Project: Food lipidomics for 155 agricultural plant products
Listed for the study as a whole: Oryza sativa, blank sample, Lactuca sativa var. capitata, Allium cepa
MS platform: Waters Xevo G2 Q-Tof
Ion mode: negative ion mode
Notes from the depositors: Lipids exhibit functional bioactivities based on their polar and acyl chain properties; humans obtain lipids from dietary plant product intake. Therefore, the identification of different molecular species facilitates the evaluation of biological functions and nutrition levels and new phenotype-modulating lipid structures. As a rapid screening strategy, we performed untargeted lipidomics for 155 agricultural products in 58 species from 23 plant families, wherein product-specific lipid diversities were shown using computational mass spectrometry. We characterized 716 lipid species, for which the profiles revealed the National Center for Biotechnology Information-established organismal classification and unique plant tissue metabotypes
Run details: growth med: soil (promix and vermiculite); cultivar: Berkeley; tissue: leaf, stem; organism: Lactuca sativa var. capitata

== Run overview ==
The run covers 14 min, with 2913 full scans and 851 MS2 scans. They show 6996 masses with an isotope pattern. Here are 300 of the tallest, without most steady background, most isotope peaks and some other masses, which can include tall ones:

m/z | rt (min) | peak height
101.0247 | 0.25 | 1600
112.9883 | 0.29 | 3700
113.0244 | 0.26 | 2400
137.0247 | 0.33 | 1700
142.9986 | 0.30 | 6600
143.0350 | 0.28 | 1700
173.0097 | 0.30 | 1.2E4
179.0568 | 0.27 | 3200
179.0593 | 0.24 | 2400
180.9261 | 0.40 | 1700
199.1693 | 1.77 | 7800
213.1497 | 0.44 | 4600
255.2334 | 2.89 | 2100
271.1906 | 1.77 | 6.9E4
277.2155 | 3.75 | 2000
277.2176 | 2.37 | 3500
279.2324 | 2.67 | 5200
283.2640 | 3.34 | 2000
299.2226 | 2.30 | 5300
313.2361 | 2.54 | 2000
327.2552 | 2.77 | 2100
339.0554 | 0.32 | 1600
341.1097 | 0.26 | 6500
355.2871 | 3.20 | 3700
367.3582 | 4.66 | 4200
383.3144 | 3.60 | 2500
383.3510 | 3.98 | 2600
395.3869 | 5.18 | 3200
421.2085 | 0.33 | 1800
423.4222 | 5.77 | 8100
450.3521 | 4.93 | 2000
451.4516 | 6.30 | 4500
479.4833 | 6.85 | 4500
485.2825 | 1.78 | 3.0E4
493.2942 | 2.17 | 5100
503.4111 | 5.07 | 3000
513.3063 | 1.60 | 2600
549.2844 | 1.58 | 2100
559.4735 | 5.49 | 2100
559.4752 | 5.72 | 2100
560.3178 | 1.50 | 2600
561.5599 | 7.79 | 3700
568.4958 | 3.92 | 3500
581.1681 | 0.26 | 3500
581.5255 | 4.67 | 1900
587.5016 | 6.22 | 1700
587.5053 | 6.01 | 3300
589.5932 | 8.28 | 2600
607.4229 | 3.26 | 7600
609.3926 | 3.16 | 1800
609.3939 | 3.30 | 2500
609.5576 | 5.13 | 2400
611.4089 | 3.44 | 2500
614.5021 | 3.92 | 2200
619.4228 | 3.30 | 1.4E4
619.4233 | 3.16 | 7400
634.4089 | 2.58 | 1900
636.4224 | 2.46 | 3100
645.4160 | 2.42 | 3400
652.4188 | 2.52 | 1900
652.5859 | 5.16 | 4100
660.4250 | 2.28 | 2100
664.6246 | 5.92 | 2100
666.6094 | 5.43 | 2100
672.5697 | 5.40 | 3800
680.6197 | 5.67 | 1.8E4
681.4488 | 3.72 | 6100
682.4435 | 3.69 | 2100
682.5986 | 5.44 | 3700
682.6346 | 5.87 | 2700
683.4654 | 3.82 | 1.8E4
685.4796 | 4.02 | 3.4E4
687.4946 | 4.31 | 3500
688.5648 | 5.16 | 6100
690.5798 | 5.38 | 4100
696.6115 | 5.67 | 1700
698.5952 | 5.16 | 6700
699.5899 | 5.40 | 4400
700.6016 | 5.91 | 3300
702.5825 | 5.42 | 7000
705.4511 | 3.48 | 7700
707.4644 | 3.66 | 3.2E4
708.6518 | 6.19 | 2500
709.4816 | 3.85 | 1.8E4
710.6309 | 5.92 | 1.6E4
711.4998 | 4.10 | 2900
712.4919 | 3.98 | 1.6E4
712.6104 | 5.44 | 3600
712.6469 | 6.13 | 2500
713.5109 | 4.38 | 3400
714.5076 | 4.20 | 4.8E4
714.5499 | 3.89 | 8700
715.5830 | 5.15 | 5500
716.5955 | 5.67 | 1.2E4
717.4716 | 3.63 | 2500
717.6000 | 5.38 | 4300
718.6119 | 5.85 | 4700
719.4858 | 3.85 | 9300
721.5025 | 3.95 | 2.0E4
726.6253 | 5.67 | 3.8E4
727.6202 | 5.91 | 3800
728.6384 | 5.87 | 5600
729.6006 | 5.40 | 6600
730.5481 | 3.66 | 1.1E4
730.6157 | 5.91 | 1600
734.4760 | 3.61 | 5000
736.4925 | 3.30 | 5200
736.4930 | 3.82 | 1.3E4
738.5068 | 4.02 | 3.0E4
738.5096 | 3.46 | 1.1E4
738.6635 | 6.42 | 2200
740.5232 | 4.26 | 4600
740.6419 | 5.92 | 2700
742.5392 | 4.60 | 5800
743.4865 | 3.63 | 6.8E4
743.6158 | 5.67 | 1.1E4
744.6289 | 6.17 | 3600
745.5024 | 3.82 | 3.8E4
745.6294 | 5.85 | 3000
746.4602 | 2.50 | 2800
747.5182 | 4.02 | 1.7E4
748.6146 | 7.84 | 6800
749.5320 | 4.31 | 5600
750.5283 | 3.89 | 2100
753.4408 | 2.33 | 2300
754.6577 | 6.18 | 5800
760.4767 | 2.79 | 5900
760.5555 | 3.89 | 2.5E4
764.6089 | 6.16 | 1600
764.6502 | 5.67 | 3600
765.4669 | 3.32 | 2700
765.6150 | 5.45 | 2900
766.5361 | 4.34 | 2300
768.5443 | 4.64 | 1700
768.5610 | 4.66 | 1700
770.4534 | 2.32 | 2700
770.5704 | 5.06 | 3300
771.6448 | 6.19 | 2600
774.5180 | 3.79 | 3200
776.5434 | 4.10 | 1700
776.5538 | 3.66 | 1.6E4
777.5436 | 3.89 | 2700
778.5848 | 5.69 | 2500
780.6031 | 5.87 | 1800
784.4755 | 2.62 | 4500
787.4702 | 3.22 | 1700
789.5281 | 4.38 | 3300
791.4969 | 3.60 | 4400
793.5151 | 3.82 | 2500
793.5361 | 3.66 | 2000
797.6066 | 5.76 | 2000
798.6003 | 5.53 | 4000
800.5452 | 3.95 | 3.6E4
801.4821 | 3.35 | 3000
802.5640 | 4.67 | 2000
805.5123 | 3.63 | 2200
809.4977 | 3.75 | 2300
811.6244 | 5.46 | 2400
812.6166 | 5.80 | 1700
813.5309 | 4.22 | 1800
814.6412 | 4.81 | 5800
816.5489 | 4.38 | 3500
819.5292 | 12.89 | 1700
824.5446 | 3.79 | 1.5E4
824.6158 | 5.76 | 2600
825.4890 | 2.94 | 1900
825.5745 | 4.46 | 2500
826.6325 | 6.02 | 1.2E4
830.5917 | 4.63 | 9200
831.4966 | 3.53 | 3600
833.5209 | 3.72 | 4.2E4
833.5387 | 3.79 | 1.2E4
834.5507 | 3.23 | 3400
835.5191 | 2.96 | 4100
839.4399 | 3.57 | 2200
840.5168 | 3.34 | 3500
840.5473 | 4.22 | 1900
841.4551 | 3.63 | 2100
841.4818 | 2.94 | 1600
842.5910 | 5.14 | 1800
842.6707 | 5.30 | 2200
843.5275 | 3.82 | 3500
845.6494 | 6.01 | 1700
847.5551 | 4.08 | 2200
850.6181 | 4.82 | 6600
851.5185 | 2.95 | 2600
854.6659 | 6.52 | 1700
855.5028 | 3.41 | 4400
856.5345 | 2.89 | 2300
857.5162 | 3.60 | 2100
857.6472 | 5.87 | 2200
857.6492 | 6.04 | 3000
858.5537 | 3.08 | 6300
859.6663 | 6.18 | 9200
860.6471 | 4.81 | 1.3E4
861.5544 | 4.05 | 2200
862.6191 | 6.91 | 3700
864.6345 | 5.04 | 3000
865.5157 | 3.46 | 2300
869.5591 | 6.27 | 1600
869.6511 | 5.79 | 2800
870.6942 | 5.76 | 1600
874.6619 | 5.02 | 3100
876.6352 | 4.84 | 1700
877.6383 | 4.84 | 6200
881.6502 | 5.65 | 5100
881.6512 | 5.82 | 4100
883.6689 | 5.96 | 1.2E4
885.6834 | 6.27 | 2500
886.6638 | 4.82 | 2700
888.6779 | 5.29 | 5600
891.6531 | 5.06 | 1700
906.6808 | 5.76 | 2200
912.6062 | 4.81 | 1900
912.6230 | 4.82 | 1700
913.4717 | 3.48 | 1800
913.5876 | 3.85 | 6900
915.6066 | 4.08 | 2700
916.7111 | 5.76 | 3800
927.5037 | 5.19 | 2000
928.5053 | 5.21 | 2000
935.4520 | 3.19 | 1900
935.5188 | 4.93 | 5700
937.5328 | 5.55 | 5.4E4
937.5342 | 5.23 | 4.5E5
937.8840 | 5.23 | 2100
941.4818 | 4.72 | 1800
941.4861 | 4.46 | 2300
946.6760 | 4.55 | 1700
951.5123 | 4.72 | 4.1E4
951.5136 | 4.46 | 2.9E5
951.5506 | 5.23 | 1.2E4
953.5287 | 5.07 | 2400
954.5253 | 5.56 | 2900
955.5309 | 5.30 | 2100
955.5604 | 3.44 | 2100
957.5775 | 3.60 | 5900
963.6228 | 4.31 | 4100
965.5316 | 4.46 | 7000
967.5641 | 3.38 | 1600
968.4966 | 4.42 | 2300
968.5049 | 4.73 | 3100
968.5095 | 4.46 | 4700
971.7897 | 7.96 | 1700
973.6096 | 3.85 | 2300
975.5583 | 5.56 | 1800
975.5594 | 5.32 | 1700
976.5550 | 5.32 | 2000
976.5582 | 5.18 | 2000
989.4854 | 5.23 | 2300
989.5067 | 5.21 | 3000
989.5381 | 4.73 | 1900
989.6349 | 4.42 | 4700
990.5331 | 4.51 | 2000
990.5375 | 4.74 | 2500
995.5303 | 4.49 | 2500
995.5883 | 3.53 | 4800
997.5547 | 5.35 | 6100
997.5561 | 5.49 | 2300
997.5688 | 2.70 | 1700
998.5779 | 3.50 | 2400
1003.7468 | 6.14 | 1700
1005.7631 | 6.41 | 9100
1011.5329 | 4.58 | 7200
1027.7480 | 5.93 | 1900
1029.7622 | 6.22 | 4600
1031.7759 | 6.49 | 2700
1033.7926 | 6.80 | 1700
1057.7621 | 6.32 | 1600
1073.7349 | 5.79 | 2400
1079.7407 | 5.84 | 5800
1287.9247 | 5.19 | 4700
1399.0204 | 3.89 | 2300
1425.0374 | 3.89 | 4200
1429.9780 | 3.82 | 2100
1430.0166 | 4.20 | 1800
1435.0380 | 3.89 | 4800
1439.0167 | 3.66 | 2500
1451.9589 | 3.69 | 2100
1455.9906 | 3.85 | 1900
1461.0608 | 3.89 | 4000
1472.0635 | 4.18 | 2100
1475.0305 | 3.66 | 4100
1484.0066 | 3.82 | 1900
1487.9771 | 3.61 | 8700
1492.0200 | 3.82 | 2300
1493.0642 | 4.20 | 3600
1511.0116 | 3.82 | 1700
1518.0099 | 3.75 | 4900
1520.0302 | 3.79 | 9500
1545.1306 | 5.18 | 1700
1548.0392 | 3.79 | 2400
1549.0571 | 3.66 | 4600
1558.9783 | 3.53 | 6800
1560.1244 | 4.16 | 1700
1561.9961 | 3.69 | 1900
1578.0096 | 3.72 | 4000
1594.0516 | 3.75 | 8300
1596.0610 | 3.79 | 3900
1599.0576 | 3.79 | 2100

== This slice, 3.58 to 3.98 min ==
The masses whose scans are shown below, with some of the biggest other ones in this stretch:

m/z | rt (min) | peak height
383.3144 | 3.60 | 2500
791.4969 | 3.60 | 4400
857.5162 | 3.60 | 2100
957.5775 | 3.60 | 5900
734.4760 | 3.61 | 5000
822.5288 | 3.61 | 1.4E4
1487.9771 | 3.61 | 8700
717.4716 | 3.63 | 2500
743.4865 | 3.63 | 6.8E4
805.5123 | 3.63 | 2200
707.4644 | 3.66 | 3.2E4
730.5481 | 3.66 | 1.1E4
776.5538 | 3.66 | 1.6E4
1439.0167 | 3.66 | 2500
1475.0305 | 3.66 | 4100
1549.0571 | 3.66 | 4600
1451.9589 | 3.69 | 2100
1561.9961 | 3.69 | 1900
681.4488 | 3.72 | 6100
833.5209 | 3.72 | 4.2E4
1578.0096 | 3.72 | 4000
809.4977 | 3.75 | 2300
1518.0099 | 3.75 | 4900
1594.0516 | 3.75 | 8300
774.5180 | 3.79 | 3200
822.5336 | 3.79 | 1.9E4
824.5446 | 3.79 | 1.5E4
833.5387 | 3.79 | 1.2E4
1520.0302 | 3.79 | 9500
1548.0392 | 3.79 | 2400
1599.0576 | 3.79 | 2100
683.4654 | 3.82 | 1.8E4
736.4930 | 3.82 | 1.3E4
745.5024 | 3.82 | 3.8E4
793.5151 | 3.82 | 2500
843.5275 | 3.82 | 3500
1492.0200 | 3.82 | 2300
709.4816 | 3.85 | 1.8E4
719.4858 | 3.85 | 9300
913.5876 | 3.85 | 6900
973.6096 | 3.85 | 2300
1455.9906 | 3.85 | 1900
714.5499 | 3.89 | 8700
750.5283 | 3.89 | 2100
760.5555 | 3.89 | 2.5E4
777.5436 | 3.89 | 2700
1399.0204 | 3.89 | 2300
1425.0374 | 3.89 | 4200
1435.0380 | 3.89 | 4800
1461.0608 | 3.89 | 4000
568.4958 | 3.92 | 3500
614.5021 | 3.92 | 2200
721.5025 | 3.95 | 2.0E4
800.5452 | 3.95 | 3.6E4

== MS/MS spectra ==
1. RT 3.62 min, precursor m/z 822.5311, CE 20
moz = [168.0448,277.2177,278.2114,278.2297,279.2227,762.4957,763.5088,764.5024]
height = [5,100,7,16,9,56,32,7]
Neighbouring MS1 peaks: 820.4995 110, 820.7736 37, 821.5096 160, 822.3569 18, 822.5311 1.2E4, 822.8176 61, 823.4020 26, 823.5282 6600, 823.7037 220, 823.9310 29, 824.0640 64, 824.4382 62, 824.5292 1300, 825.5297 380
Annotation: A weak lead: PC 36:6, C44H76NO8P, [M+HCOO]-. Confidence 0.59.
Assigned peaks:
- m/z 168.0448 C11H6NO-
- m/z 277.2177 C18H29O2-
- m/z 278.2114 C17H28NO2-
- m/z 763.5088 C43H74NO8P-•

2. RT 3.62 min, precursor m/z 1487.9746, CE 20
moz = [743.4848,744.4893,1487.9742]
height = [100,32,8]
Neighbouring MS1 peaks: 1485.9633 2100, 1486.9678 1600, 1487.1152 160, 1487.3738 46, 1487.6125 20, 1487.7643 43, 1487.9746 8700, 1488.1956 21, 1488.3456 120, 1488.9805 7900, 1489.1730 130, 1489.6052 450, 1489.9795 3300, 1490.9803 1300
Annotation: Composition C80H145O20P2-; not identified further. Another ion of the same compound would help confirm this. Some main peaks are unassigned, so the spectrum may be mixed.

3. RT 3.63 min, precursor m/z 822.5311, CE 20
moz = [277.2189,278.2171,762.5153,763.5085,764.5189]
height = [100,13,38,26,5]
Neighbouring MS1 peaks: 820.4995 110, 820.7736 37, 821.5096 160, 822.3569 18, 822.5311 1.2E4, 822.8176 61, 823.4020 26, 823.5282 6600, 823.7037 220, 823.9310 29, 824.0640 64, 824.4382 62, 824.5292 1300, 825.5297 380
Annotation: Composition C45H77NO10P-; not identified further.

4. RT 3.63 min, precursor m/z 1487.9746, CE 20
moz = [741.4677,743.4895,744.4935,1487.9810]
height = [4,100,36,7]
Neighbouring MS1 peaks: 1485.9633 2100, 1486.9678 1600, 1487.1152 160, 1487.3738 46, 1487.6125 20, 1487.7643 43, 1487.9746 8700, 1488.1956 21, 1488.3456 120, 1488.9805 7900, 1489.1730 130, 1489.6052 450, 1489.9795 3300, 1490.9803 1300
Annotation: Composition C80H145O20P2-; not identified further. Another ion of the same compound would help confirm this. Some main peaks are unassigned, so the spectrum may be mixed.

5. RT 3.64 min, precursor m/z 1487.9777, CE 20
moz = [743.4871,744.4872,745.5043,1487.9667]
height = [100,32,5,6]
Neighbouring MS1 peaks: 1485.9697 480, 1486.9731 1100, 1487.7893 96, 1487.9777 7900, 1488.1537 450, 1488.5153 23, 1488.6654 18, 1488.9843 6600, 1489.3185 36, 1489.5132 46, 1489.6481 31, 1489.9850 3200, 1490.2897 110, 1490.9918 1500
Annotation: Composition C80H145O20P2-; not identified further. Another ion of the same compound would help confirm this. Some main peaks are unassigned, so the spectrum may be mixed.

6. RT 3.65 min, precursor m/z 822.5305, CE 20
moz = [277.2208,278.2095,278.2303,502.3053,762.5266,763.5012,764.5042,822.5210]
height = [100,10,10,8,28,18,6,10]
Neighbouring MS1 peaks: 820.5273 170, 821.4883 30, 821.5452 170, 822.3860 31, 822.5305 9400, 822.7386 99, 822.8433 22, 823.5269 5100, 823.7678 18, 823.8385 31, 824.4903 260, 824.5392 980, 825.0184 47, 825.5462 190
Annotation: Ion formula probably C45H77NO10P-. This scan alone may not settle the call. Some main peaks are unassigned, so the spectrum may be mixed.

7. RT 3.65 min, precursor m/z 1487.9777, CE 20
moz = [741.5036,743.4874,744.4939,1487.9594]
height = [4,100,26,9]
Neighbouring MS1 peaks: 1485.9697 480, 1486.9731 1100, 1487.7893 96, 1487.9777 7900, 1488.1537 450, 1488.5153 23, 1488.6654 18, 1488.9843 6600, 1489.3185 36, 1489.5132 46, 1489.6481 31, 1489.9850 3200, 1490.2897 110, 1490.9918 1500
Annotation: Composition C80H145O20P2-; not identified further. Another ion of the same compound would help confirm this. Some main peaks are unassigned, so the spectrum may be mixed.

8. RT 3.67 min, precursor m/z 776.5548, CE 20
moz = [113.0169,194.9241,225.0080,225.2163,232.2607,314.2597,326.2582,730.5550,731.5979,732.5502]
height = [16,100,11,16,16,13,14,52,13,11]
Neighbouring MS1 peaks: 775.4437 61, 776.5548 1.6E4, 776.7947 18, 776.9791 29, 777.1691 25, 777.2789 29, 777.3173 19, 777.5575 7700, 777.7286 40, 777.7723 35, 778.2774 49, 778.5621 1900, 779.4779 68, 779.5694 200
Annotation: Ion formula probably C41H78NO12-. Some main peaks are unassigned, so the spectrum may be mixed.

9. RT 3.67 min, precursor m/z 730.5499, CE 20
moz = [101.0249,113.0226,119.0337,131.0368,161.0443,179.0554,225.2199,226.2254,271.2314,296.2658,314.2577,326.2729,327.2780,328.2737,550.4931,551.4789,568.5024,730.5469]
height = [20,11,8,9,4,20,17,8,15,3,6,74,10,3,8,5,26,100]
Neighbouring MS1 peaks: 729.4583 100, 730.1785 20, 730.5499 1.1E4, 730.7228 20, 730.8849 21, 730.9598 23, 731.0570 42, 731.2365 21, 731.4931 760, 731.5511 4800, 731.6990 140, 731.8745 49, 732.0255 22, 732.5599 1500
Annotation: Ion formula probably C40H76NO10-. Another ion of the same compound would help confirm this. Confidence 0.86.
Assigned peaks:
- m/z 101.0249 C4H5O3-
- m/z 119.0337 C4H7O4-
- m/z 131.0368 C8H5NO-•
- m/z 161.0443 C6H9O5-
- m/z 179.0554 C6H11O6-
- m/z 225.2199 C15H29O-
- m/z 271.2314 C19H29N-•
- m/z 551.4789 C38H63O2-
- m/z 730.5469 precursor

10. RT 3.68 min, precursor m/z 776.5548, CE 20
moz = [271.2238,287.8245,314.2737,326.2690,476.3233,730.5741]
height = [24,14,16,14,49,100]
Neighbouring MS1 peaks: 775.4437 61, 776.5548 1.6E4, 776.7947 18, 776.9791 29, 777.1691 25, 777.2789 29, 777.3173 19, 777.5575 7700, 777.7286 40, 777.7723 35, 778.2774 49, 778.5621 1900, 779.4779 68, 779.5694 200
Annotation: Composition C41H78NO12-; not identified further. This scan alone may not settle the call. Some main peaks are unassigned, so the spectrum may be mixed.

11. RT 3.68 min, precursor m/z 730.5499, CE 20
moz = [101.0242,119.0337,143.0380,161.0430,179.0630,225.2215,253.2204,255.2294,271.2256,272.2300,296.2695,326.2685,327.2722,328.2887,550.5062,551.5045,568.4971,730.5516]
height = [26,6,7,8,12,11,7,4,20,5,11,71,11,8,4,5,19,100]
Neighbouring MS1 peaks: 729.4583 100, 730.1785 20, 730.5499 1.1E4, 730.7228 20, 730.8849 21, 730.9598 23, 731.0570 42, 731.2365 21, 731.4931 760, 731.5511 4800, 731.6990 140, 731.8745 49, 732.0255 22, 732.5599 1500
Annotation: Losses from the precursor: C6H10O5 to 568.4971. Small ions: 101.0242 C4H5O3-.

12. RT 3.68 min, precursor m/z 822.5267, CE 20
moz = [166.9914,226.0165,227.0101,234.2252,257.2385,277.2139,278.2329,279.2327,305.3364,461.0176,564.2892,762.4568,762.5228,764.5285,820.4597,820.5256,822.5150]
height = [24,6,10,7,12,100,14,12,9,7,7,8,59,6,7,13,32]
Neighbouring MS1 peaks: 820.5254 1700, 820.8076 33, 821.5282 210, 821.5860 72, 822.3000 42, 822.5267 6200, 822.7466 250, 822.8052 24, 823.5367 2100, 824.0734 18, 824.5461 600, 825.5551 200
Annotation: Ion formula probably C45H77NO10P-.

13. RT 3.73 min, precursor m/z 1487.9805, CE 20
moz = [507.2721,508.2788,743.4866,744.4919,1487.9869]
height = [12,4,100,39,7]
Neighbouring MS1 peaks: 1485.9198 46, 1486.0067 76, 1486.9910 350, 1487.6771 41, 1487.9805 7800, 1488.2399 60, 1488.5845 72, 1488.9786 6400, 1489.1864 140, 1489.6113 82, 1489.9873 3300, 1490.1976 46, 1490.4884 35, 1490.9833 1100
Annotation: Composition C80H145O20P2-; not identified further. Another ion of the same compound would help confirm this. Some main peaks are unassigned, so the spectrum may be mixed.

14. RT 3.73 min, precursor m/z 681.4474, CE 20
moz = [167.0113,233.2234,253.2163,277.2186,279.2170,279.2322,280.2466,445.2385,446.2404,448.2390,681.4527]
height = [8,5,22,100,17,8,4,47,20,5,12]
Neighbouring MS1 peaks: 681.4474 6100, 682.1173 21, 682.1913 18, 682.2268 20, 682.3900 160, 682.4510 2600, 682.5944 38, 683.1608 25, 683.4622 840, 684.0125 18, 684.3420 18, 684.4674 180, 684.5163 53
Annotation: Composition C38H66O8P-; not identified further. This scan alone may not settle the call.

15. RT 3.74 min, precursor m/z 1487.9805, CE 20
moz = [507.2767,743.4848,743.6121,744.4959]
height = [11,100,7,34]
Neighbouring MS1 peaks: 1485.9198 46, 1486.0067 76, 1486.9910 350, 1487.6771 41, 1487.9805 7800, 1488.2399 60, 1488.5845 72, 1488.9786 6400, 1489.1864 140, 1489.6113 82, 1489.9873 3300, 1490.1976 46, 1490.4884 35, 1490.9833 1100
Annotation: Composition C80H145O20P2-; not identified further. Another ion of the same compound would help confirm this. Some main peaks are unassigned, so the spectrum may be mixed.

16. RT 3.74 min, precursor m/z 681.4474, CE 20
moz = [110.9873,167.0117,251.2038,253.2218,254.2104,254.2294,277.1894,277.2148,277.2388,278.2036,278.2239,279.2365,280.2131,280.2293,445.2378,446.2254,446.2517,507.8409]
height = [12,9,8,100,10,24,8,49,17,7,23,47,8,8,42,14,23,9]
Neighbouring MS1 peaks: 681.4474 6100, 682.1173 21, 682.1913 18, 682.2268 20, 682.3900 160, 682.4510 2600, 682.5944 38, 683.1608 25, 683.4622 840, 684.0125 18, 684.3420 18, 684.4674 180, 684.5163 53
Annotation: Composition C38H66O8P-; not identified further. This scan alone may not settle the call. Some main peaks are unassigned, so the spectrum may be mixed.

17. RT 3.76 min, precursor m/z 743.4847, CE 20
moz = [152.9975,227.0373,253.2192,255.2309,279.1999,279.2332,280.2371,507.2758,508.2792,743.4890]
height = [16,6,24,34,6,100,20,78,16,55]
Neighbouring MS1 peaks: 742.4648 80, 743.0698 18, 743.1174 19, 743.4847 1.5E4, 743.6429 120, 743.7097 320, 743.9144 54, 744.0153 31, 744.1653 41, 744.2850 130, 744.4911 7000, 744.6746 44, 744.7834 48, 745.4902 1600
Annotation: Composition C40H72O10P-; not identified further. This scan alone may not settle the call.

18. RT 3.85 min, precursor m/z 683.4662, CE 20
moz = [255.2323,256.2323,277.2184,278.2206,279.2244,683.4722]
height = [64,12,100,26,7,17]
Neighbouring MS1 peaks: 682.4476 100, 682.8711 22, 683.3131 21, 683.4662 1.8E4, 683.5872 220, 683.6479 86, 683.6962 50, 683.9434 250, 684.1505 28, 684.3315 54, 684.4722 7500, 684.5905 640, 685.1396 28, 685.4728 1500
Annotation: Composition C38H68O8P-; not identified further. This scan alone may not settle the call.

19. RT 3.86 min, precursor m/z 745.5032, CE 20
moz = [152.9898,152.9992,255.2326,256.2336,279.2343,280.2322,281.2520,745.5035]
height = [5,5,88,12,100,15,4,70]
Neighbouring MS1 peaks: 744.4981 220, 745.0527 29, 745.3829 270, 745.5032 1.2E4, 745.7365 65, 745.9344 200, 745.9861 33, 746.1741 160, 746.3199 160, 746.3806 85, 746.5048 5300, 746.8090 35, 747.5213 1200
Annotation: Composition C40H74O10P-; not identified further. This scan alone may not settle the call.

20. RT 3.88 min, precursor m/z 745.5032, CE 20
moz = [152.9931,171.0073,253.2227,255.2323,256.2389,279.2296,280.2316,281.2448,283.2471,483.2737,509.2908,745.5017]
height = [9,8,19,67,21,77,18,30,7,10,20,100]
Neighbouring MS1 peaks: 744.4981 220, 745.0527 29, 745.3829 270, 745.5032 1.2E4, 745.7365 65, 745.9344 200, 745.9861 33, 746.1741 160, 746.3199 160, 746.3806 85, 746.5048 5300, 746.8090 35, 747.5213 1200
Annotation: Composition C40H74O10P-; not identified further. This scan alone may not settle the call.

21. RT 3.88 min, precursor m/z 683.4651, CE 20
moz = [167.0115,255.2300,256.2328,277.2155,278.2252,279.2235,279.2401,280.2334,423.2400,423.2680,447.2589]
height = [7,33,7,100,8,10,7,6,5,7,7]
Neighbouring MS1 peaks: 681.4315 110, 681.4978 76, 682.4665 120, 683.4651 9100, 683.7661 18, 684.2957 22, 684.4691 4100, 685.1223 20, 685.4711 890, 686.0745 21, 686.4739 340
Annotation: Ion C38H68O8P-, likely [M-H]- of C38H69O8P; structure open. Confidence 0.92.
Assigned peaks:
- m/z 167.0115 C4H8O5P-
- m/z 277.2155 C18H29O2-
- m/z 423.2680 C24H40O4P-
Possible structures for C38H69O8P [M-H]- (probability):
- 0.10 CCCCCC=CCC=CCC=CCCCCC(=O)OC(COC(=O)CCCCCCCCCCCCCCC)COP(=O)(O)OC (in silico)
- 0.04 CCC=CCC=CCC=CCCCCCCCC(=O)OC(COC(=O)CCCCCCCCCCCCCC)COP(=O)(O)OCC
- 0.04 CCC=CCC=CCC=CCCCCCCCC(=O)OCC(COP(=O)(O)OC)OC(=O)CCCCCCCCCCCCCCC (in silico)
- 0.82 something else

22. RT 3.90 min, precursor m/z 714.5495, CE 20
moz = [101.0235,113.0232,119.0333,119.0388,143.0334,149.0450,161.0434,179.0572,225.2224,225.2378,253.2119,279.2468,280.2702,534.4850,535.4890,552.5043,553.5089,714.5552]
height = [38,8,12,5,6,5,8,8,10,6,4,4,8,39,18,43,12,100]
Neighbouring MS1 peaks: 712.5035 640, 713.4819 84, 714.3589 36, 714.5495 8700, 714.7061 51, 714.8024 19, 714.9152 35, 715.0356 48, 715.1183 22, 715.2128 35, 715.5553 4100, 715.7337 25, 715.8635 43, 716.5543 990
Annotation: Composition C40H76NO9-; not identified further. Confidence 1.00.
Assigned peaks:
- m/z 101.0235 C4H5O3-
- m/z 113.0232 C5H5O3-
- m/z 143.0334 C6H7O4-
- m/z 149.0450 C5H9O5-
- m/z 179.0572 C9H9NO3-•
- m/z 225.2224 C15H29O-
- m/z 534.4850 C34H64NO3-

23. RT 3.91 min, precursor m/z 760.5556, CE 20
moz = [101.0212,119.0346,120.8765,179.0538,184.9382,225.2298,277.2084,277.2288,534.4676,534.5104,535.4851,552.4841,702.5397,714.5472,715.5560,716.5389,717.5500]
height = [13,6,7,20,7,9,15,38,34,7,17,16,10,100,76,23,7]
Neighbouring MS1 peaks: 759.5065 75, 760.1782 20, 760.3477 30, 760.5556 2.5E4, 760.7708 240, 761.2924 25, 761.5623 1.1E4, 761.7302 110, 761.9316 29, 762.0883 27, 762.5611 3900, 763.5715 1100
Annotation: Appears at about the same time as scan 22, and the two masses fit one molecule, C40H77NO9, as [M-H]- there and [M+HCOO]- here. The ion is then C41H78NO11-.
Assigned peaks:
- m/z 119.0346 C4H7O4-
- m/z 535.4851 C38H63O-
- m/z 714.5472 C40H76NO9- (CH2O2 lost)
- m/z 717.5500 C40H77O10- (HNCO lost)

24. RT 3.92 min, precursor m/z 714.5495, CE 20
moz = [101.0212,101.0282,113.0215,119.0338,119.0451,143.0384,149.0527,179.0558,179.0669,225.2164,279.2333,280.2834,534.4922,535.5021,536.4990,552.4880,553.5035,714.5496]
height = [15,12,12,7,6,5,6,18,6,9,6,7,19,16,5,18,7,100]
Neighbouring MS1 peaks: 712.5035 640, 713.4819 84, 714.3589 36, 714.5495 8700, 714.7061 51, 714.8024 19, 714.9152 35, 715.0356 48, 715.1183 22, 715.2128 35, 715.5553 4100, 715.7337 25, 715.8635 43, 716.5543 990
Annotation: Composition C40H76NO9-; not identified further.

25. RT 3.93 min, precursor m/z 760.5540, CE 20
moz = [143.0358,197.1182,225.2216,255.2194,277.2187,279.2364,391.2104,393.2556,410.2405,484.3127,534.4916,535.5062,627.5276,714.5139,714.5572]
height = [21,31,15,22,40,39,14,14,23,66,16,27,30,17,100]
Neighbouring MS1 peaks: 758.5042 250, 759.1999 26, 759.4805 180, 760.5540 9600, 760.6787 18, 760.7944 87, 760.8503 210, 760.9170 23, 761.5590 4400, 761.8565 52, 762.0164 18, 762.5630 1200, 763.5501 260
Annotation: Appears at about the same time as scan 22, and together they fit one molecule, C40H77NO9, as [M-H]- there and [M+HCOO]- here. So this ion is probably C41H78NO11-.

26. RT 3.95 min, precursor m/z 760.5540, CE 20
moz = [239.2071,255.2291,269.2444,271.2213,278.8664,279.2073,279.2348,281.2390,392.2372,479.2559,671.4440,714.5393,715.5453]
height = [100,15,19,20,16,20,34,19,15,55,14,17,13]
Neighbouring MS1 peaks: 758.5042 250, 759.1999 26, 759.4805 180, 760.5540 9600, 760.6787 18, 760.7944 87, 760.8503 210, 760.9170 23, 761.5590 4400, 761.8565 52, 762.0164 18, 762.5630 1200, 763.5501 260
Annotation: Comes out with scan 22, and together they fit one molecule, C40H77NO9, as [M-H]- there and [M+HCOO]- here. So this ion is probably C41H78NO11-.

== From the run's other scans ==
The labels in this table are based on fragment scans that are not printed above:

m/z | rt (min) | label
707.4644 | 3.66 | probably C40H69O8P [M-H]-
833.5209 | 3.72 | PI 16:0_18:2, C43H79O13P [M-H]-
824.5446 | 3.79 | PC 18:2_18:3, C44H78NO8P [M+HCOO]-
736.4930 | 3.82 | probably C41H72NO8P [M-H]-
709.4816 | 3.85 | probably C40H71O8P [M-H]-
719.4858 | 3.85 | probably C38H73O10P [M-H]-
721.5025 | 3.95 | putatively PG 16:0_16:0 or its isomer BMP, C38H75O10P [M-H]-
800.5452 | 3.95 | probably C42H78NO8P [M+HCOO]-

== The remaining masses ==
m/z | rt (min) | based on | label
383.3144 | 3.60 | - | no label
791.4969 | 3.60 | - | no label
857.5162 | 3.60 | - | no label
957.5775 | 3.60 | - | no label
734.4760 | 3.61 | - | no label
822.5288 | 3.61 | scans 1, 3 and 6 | tentatively PC 36:6, C44H76NO8P [M+HCOO]-
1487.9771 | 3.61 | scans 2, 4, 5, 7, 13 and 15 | probably C80H145O20P2- (the spectrum may be mixed)
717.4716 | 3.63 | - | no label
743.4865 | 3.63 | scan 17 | probably C40H72O10P-
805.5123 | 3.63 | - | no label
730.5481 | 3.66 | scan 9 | tentatively C40H76NO10-
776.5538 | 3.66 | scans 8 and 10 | tentatively C41H78NO12- (the spectrum may be mixed)
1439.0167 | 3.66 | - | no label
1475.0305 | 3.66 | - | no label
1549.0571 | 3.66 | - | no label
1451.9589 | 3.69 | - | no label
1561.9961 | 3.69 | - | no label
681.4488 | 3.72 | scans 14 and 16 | probably C38H66O8P-
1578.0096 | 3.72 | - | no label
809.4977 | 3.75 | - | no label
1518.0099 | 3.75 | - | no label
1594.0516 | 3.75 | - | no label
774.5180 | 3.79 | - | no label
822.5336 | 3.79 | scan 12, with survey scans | probably an isotope peak of 819.5253, and not the ion that its scan alone suggests
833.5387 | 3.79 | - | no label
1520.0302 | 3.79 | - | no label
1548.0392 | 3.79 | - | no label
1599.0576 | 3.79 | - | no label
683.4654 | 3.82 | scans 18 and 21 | probably C38H69O8P [M-H]-
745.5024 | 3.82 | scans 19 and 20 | probably C40H74O10P-
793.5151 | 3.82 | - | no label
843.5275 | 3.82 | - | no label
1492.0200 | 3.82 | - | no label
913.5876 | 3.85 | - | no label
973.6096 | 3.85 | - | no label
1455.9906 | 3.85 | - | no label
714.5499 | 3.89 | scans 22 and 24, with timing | probably [M-H]- of the molecule that gives 760.5555 (C40H77NO9)
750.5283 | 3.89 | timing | probably [M+Cl]- of the molecule that gives 760.5555 (C40H77NO9)
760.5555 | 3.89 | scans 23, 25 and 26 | probably C41H78NO11-, which with 714.5499, 750.5283 and 777.5436 fits [M+HCOO]- of C40H77NO9
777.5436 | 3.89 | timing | probably [M+NO3]- of the molecule that gives 760.5555 (C40H77NO9)
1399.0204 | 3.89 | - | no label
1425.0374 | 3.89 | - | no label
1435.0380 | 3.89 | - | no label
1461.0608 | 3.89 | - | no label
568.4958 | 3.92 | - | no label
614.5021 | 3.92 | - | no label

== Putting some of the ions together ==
- At 3.89 min, 4 masses probably come from one molecule, C40H77NO9: 760.5555 [M+HCOO]-, 714.5499 [M-H]-, 750.5283 [M+Cl]- and 777.5436 [M+NO3]-.